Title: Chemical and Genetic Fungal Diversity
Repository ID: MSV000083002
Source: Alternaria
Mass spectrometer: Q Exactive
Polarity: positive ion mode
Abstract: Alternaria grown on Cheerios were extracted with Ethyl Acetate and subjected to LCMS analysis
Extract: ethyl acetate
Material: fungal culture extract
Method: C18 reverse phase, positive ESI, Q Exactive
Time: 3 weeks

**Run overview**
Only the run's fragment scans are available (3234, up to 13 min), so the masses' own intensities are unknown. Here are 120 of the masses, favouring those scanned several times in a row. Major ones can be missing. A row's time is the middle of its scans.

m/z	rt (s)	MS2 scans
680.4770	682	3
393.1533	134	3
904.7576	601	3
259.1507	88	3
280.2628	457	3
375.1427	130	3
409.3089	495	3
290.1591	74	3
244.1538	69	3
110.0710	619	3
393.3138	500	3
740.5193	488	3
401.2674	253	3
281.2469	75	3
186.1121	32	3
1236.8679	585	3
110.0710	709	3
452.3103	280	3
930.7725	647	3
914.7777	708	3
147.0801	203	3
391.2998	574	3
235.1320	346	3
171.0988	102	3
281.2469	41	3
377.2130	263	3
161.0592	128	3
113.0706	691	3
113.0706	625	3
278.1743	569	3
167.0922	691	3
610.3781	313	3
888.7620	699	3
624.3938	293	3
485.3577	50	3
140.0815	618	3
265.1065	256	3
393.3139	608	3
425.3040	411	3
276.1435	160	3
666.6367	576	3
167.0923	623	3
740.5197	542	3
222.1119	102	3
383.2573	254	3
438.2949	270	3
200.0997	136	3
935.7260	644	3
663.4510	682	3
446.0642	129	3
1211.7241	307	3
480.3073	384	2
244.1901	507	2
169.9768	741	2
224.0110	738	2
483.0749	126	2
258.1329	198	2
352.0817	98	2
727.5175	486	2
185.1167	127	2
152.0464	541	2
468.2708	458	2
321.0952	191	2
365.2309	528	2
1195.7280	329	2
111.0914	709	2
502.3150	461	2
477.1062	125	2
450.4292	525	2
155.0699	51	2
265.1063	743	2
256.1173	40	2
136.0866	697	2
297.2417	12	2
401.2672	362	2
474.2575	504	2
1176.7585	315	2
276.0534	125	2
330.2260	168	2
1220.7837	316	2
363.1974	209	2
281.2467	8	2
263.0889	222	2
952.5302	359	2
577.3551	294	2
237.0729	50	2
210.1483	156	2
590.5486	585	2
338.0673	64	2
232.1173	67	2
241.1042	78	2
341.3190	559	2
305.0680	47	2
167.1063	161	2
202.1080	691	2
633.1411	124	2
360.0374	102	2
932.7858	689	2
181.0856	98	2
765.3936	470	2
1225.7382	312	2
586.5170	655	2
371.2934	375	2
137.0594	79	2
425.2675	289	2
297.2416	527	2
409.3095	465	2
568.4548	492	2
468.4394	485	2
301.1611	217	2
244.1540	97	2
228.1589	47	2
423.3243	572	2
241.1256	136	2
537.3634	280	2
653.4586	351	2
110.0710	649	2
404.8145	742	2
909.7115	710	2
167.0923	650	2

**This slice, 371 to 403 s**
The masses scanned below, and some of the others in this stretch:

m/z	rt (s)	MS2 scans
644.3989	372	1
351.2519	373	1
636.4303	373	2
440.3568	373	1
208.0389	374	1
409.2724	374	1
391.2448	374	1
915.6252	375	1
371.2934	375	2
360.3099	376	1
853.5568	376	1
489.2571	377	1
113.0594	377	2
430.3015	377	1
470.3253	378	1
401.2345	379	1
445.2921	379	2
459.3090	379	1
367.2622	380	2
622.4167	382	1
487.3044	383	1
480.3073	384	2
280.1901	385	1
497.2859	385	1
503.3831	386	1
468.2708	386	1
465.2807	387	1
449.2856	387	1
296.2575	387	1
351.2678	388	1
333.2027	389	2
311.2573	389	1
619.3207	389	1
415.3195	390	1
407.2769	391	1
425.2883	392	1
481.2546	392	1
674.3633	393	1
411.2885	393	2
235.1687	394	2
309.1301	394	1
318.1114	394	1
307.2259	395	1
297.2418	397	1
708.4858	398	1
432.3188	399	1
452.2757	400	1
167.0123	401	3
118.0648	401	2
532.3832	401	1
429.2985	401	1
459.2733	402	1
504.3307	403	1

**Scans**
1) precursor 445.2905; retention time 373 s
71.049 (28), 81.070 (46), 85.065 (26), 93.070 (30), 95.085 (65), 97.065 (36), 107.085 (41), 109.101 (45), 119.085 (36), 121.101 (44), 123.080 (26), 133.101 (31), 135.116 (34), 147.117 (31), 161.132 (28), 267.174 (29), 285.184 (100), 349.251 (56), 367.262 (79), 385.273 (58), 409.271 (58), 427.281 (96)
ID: Tentative formulas, best first: C25H42NaO5+ 0.51. The first would be C25H42O5 as [M+Na]+. If C25H42NaO5+: peaks explained: 427.281 C25H40NaO4+, 385.273 C25H37O3+, 367.262 C25H35O2+, 349.251 C25H33O+, 161.132 C12H17+, 147.117 C11H15+, 135.116 C10H15+, 133.101 C10H13+, 123.080 C8H11O+, 121.101 C9H13+, 119.085 C9H11+, 109.101 C8H13+, 107.085 C8H11+, 97.065 C6H9O+, 95.085 C7H11+, 93.070 C7H9+, 85.065 C5H9O+, 81.070 C6H9+, 71.049 C4H7O+. Losses from the precursor: H2O to 427.281, 2 H2O to 409.271.

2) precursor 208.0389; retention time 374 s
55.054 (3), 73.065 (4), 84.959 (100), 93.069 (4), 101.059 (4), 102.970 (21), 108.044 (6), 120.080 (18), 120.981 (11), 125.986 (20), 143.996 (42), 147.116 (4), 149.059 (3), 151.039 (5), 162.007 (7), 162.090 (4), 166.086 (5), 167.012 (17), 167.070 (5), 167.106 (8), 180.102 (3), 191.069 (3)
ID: Likely calcium adduct ion: CaC7H10N3O2+. Confidence 0.63.

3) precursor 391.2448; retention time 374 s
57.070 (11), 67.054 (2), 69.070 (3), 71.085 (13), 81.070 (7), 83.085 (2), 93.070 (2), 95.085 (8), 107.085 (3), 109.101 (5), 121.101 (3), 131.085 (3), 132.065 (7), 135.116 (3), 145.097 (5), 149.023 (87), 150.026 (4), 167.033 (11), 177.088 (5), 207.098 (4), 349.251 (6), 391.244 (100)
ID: Best ion formula, uncertain: C21H36NaO5+. A better scan would help confirm this. Confidence 0.81.
Annotated peaks:
- m/z 391.244 precursor
- m/z 207.098 C10H16NaO3+
- m/z 177.088 C9H14NaO2+
- m/z 167.033 C8H7O4+
- m/z 149.023 C8H5O3+
- m/z 109.101 C8H13+
- m/z 95.085 C7H11+
- m/z 81.070 C6H9+
- m/z 71.085 C5H11+
- m/z 57.070 C4H9+

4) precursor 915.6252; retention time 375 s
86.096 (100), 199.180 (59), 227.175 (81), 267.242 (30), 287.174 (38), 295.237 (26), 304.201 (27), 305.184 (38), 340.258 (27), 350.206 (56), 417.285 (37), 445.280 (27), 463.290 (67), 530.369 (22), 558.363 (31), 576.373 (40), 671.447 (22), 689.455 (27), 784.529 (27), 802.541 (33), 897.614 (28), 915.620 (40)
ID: Best ion formula, uncertain: C48H83N8O9+. A better scan would help confirm this. Confidence 0.73.
Annotated peaks:
- m/z 915.620 precursor
- m/z 897.614 C48H81N8O8+ (loss of H2O)
- m/z 802.541 C42H72N7O8+
- m/z 784.529 C42H70N7O7+
- m/z 671.447 C36H59N6O6+
- m/z 576.373 C30H50N5O6+
- m/z 417.285 C23H37N4O3+
- m/z 350.206 C18H28N3O4+
- m/z 340.258 C18H34N3O3+
- m/z 305.184 C17H25N2O3+
- m/z 304.201 C17H26N3O2+
- m/z 295.237 C17H31N2O2+
- m/z 287.174 C17H23N2O2+
- m/z 267.242 C16H31N2O+
- m/z 227.175 C12H23N2O2+
- m/z 199.180 C11H23N2O+
- m/z 86.096 C5H12N+

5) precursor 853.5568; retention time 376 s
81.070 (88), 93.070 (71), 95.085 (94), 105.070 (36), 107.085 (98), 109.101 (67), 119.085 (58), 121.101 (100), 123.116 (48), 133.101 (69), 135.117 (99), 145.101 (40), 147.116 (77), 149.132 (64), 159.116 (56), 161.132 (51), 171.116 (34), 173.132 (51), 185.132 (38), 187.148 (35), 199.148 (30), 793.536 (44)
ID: Best ion formula, uncertain: C54H77O8+. This ion alone may not settle the call. Confidence 0.71.
Annotated peaks:
- m/z 793.536 C52H73O6+ (loss of C2H4O2)
- m/z 199.148 C15H19+
- m/z 187.148 C14H19+
- m/z 185.132 C14H17+
- m/z 173.132 C13H17+
- m/z 171.116 C13H15+
- m/z 161.132 C12H17+
- m/z 159.116 C12H15+
- m/z 149.132 C11H17+
- m/z 147.116 C11H15+
- m/z 145.101 C11H13+
- m/z 135.117 C10H15+
- m/z 133.101 C10H13+
- m/z 123.116 C9H15+
- m/z 121.101 C9H13+
- m/z 119.085 C9H11+
- m/z 109.101 C8H13+
- m/z 107.085 C8H11+
- m/z 105.070 C8H9+
- m/z 95.085 C7H11+
- m/z 93.070 C7H9+
- m/z 81.070 C6H9+

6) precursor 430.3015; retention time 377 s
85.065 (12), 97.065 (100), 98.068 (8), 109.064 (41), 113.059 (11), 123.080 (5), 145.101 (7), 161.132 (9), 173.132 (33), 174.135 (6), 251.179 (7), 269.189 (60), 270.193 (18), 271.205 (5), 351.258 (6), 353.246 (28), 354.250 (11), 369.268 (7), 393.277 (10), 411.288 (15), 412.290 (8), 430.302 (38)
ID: Best ion formula, uncertain: C27H41O4+. What was isolated is the M+1 isotope of that ion. Confidence 0.75.

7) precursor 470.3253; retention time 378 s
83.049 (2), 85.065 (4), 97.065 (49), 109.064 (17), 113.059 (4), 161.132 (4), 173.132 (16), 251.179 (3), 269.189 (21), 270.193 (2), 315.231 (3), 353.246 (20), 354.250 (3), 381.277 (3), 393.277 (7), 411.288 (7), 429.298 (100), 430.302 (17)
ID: Best ion formula, uncertain: C29H44NO4+. This ion alone may not settle the call. Confidence 0.65.
Annotated peaks:
- m/z 429.298 C27H41O4+ (loss of C2H3N)
- m/z 411.288 C27H39O3+ (loss of C2H5NO)
- m/z 393.277 C27H37O2+ (loss of C2H7NO2)
- m/z 353.246 C24H33O2+
- m/z 269.189 C19H25O+
- m/z 173.132 C13H17+
- m/z 113.059 C6H9O2+
- m/z 109.064 C7H9O+
- m/z 97.065 C6H9O+

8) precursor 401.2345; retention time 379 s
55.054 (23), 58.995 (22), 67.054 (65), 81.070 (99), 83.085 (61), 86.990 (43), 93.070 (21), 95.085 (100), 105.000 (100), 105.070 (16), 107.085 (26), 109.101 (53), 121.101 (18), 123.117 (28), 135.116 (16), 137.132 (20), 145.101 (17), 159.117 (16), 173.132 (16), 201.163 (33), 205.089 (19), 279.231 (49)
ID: Tentative formulas, best first: C21H37O5S+ 0.87. The first would be C21H36O5S as [M+H]+. If C21H37O5S+: fragment formulas: 279.231 C18H31O2+, 205.089 C9H17O3S+, 201.163 C15H21+, 173.132 C13H17+, 159.117 C12H15+, 145.101 C11H13+, 137.132 C10H17+, 135.116 C10H15+, 123.117 C9H15+, 121.101 C9H13+, 109.101 C8H13+, 107.085 C8H11+, 105.070 C8H9+, 105.000 C3H5O2S+, 95.085 C7H11+, 93.070 C7H9+, 86.990 C3H3OS+, 83.085 C6H11+, 81.070 C6H9+, 67.054 C5H7+, 58.995 C2H3S+, 55.054 C4H7+.

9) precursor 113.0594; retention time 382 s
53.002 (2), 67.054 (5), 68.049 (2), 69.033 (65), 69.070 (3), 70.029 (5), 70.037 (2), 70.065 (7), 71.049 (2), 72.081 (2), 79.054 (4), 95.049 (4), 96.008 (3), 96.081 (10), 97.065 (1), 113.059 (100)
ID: By mass alone: 95.049 C6H7O+, 79.054 C6H7+, 70.029 C3H4NO+, 69.070 C5H9+, 69.033 C4H5O+, 67.054 C5H7+.

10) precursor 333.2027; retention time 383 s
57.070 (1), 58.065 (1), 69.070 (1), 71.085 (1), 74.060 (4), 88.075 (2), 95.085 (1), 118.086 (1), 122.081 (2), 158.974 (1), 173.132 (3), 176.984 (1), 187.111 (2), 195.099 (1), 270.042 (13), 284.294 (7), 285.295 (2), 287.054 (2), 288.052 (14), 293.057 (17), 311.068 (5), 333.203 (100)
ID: Best ion formula, uncertain: C18H30NaO4+. A better scan would help confirm this.

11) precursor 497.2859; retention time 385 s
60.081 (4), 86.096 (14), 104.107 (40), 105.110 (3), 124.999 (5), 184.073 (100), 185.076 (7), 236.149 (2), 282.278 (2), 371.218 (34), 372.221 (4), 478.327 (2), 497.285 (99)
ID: By mass alone: 104.107 C5H14NO+, 86.096 C5H12N+.

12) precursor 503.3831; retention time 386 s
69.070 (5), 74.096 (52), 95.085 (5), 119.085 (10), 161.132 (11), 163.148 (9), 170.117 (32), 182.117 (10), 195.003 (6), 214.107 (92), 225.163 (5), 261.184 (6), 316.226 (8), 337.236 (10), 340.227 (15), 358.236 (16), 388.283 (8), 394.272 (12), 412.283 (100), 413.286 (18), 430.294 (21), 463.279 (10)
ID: Tentative formulas, best first: C30H51N2O4+ 0.25. By mass alone: 170.117 C9H16NO2+, 163.148 C12H19+, 161.132 C12H17+, 119.085 C9H11+, 95.085 C7H11+, 74.096 C4H12N+, 69.070 C5H9+.

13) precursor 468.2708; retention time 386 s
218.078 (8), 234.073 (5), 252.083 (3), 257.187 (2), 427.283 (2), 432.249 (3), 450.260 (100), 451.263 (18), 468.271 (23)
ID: Likely formula C26H39NO5 ([M+Na]+, ion C26H39NNaO5+). Confidence 0.88.
Annotated peaks:
- m/z 468.271 precursor
- m/z 450.260 C26H37NNaO4+ (loss of H2O)
- m/z 234.073 C10H13NNaO4+
- m/z 218.078 C10H13NNaO3+

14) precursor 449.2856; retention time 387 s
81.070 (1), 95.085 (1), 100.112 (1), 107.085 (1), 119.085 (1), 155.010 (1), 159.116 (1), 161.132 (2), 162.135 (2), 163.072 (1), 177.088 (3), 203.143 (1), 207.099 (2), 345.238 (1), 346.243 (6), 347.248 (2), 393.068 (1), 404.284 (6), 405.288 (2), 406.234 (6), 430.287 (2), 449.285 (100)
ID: Best ion formula, uncertain: C24H42NaO6+. This ion alone may not settle the call.

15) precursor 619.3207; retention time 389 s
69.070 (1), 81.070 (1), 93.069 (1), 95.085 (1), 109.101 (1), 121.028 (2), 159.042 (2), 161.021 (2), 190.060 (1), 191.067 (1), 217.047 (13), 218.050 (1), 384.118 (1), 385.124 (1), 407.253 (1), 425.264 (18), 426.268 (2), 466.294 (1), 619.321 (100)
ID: Likely formula C35H48O8 ([M+Na]+, ion C35H48NaO8+). Confidence 0.73.
Annotated peaks:
- m/z 619.321 precursor
- m/z 425.264 C25H38NaO4+
- m/z 385.124 C19H22NaO7+
- m/z 217.047 C10H10NaO4+
- m/z 161.021 C7H6NaO3+
- m/z 159.042 C8H8NaO2+
- m/z 121.028 C7H5O2+
- m/z 95.085 C7H11+
- m/z 81.070 C6H9+

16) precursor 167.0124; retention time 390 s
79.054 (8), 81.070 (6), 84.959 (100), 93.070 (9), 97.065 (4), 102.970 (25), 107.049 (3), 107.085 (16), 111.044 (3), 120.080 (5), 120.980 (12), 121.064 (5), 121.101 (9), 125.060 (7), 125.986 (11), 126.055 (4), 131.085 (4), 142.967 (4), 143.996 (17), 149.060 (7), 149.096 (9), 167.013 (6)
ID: Likely calcium adduct ion: CaC5H7N2O2+. Confidence 0.54.

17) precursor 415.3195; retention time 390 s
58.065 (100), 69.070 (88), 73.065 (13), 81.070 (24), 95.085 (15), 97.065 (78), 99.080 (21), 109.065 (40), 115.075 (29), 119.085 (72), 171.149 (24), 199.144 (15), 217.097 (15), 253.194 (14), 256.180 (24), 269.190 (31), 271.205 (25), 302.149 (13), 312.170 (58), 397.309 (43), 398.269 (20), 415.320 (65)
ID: The ion is C27H43O3+. Confidence 1.00. Likely class: Steroids and steroid derivatives.
Annotated peaks:
- m/z 415.320 precursor
- m/z 397.309 C27H41O2+ (loss of H2O)
- m/z 271.205 C19H27O+
- m/z 269.190 C19H25O+
- m/z 253.194 C19H25+
- m/z 119.085 C9H11+
- m/z 115.075 C6H11O2+
- m/z 109.065 C7H9O+
- m/z 99.080 C6H11O+
- m/z 97.065 C6H9O+
- m/z 95.085 C7H11+
- m/z 81.070 C6H9+
- m/z 73.065 C4H9O+
- m/z 69.070 C5H9+

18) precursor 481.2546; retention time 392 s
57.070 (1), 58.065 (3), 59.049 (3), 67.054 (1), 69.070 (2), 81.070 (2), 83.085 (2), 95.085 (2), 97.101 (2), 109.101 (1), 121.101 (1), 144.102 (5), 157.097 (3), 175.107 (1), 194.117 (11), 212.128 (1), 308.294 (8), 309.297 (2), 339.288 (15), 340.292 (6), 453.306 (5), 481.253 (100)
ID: The ion is C27H38NaO6+. This ion alone may not settle the call.

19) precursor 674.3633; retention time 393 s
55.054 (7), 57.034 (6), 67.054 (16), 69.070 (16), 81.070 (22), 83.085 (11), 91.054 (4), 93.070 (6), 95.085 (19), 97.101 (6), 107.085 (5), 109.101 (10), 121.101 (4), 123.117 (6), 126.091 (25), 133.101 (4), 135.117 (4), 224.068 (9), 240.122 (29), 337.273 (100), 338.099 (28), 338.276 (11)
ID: By mass alone: 126.091 C7H12NO+, 123.117 C9H15+, 109.101 C8H13+, 97.101 C7H13+, 95.085 C7H11+, 93.070 C7H9+, 83.085 C6H11+, 81.070 C6H9+, 69.070 C5H9+, 67.054 C5H7+, 57.034 C3H5O+, 55.054 C4H7+.

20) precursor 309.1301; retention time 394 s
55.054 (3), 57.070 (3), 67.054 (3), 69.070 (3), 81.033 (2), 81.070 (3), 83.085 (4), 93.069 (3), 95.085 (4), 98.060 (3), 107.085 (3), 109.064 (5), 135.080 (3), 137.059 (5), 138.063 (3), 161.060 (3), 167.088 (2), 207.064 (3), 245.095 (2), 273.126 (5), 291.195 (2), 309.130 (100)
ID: Best ion formula, uncertain: C14H22NaO6+. A better scan would help confirm this. Confidence 0.73.
Annotated peaks:
- m/z 309.130 precursor
- m/z 207.064 C11H11O4+
- m/z 161.060 C10H9O2+
- m/z 137.059 C8H9O2+
- m/z 135.080 C9H11O+
- m/z 109.064 C7H9O+
- m/z 107.085 C8H11+
- m/z 95.085 C7H11+
- m/z 93.069 C7H9+
- m/z 83.085 C6H11+
- m/z 81.070 C6H9+
- m/z 81.033 C5H5O+
- m/z 69.070 C5H9+
- m/z 67.054 C5H7+
- m/z 57.070 C4H9+
- m/z 55.054 C4H7+

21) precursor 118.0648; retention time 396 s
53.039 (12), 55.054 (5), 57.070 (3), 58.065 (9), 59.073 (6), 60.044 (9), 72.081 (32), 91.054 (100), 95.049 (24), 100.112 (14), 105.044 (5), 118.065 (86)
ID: Best ion formula, uncertain: C8H8N+. Confidence 0.75. Likely class: Benzene and substituted derivatives.
Annotated peaks:
- m/z 118.065 precursor
- m/z 91.054 C7H7+ (loss of HCN)
- m/z 53.039 C4H5+ (loss of C4H3N)

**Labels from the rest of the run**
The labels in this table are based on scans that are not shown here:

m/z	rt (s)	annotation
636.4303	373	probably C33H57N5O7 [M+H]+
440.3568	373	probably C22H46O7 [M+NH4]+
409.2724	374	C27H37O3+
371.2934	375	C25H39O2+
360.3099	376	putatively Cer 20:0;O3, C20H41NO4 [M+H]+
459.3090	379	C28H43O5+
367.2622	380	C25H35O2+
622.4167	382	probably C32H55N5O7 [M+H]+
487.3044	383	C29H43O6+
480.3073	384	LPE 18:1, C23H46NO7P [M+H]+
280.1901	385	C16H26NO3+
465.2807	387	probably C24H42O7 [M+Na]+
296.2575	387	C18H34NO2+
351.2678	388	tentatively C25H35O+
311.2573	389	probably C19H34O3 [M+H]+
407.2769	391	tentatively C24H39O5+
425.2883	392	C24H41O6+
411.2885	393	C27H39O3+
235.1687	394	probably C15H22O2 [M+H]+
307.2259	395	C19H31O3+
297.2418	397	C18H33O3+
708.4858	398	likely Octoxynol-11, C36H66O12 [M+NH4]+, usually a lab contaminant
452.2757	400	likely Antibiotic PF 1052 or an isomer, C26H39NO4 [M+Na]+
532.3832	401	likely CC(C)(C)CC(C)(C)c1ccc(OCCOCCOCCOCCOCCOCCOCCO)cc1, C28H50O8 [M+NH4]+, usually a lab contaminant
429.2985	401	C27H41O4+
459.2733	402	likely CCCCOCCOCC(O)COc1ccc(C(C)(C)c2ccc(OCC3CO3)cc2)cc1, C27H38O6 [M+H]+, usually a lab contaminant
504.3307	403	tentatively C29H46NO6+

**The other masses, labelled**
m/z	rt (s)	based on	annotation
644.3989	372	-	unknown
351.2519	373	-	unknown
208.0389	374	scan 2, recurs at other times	probably a calcium adduct ion (perhaps background, or a peak's tail)
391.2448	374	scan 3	tentatively C21H36NaO5+
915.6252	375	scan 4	tentatively C48H83N8O9+
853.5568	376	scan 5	tentatively C54H77O8+
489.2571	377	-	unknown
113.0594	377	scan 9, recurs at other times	unknown (perhaps background, or a peak's tail)
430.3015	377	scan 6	perhaps an isotope peak of C27H41O4+
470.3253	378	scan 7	tentatively C29H44NO4+
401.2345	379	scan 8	unknown
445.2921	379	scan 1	unknown
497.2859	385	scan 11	unknown
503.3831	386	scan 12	unknown
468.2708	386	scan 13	probably C26H39NO5 [M+Na]+
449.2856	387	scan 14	tentatively C24H42NaO6+
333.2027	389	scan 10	tentatively C18H30NaO4+
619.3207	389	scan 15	probably C35H48O8 [M+Na]+
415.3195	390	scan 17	C27H43O3+
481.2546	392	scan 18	probably C27H38NaO6+
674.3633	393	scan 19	unknown
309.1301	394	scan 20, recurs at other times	tentatively C14H22NaO6+ (perhaps background, or a peak's tail)
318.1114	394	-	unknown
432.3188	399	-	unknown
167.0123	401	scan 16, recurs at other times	probably a calcium adduct ion (perhaps background, or a peak's tail)
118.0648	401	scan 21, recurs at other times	tentatively C8H8N+ (perhaps background, or a peak's tail)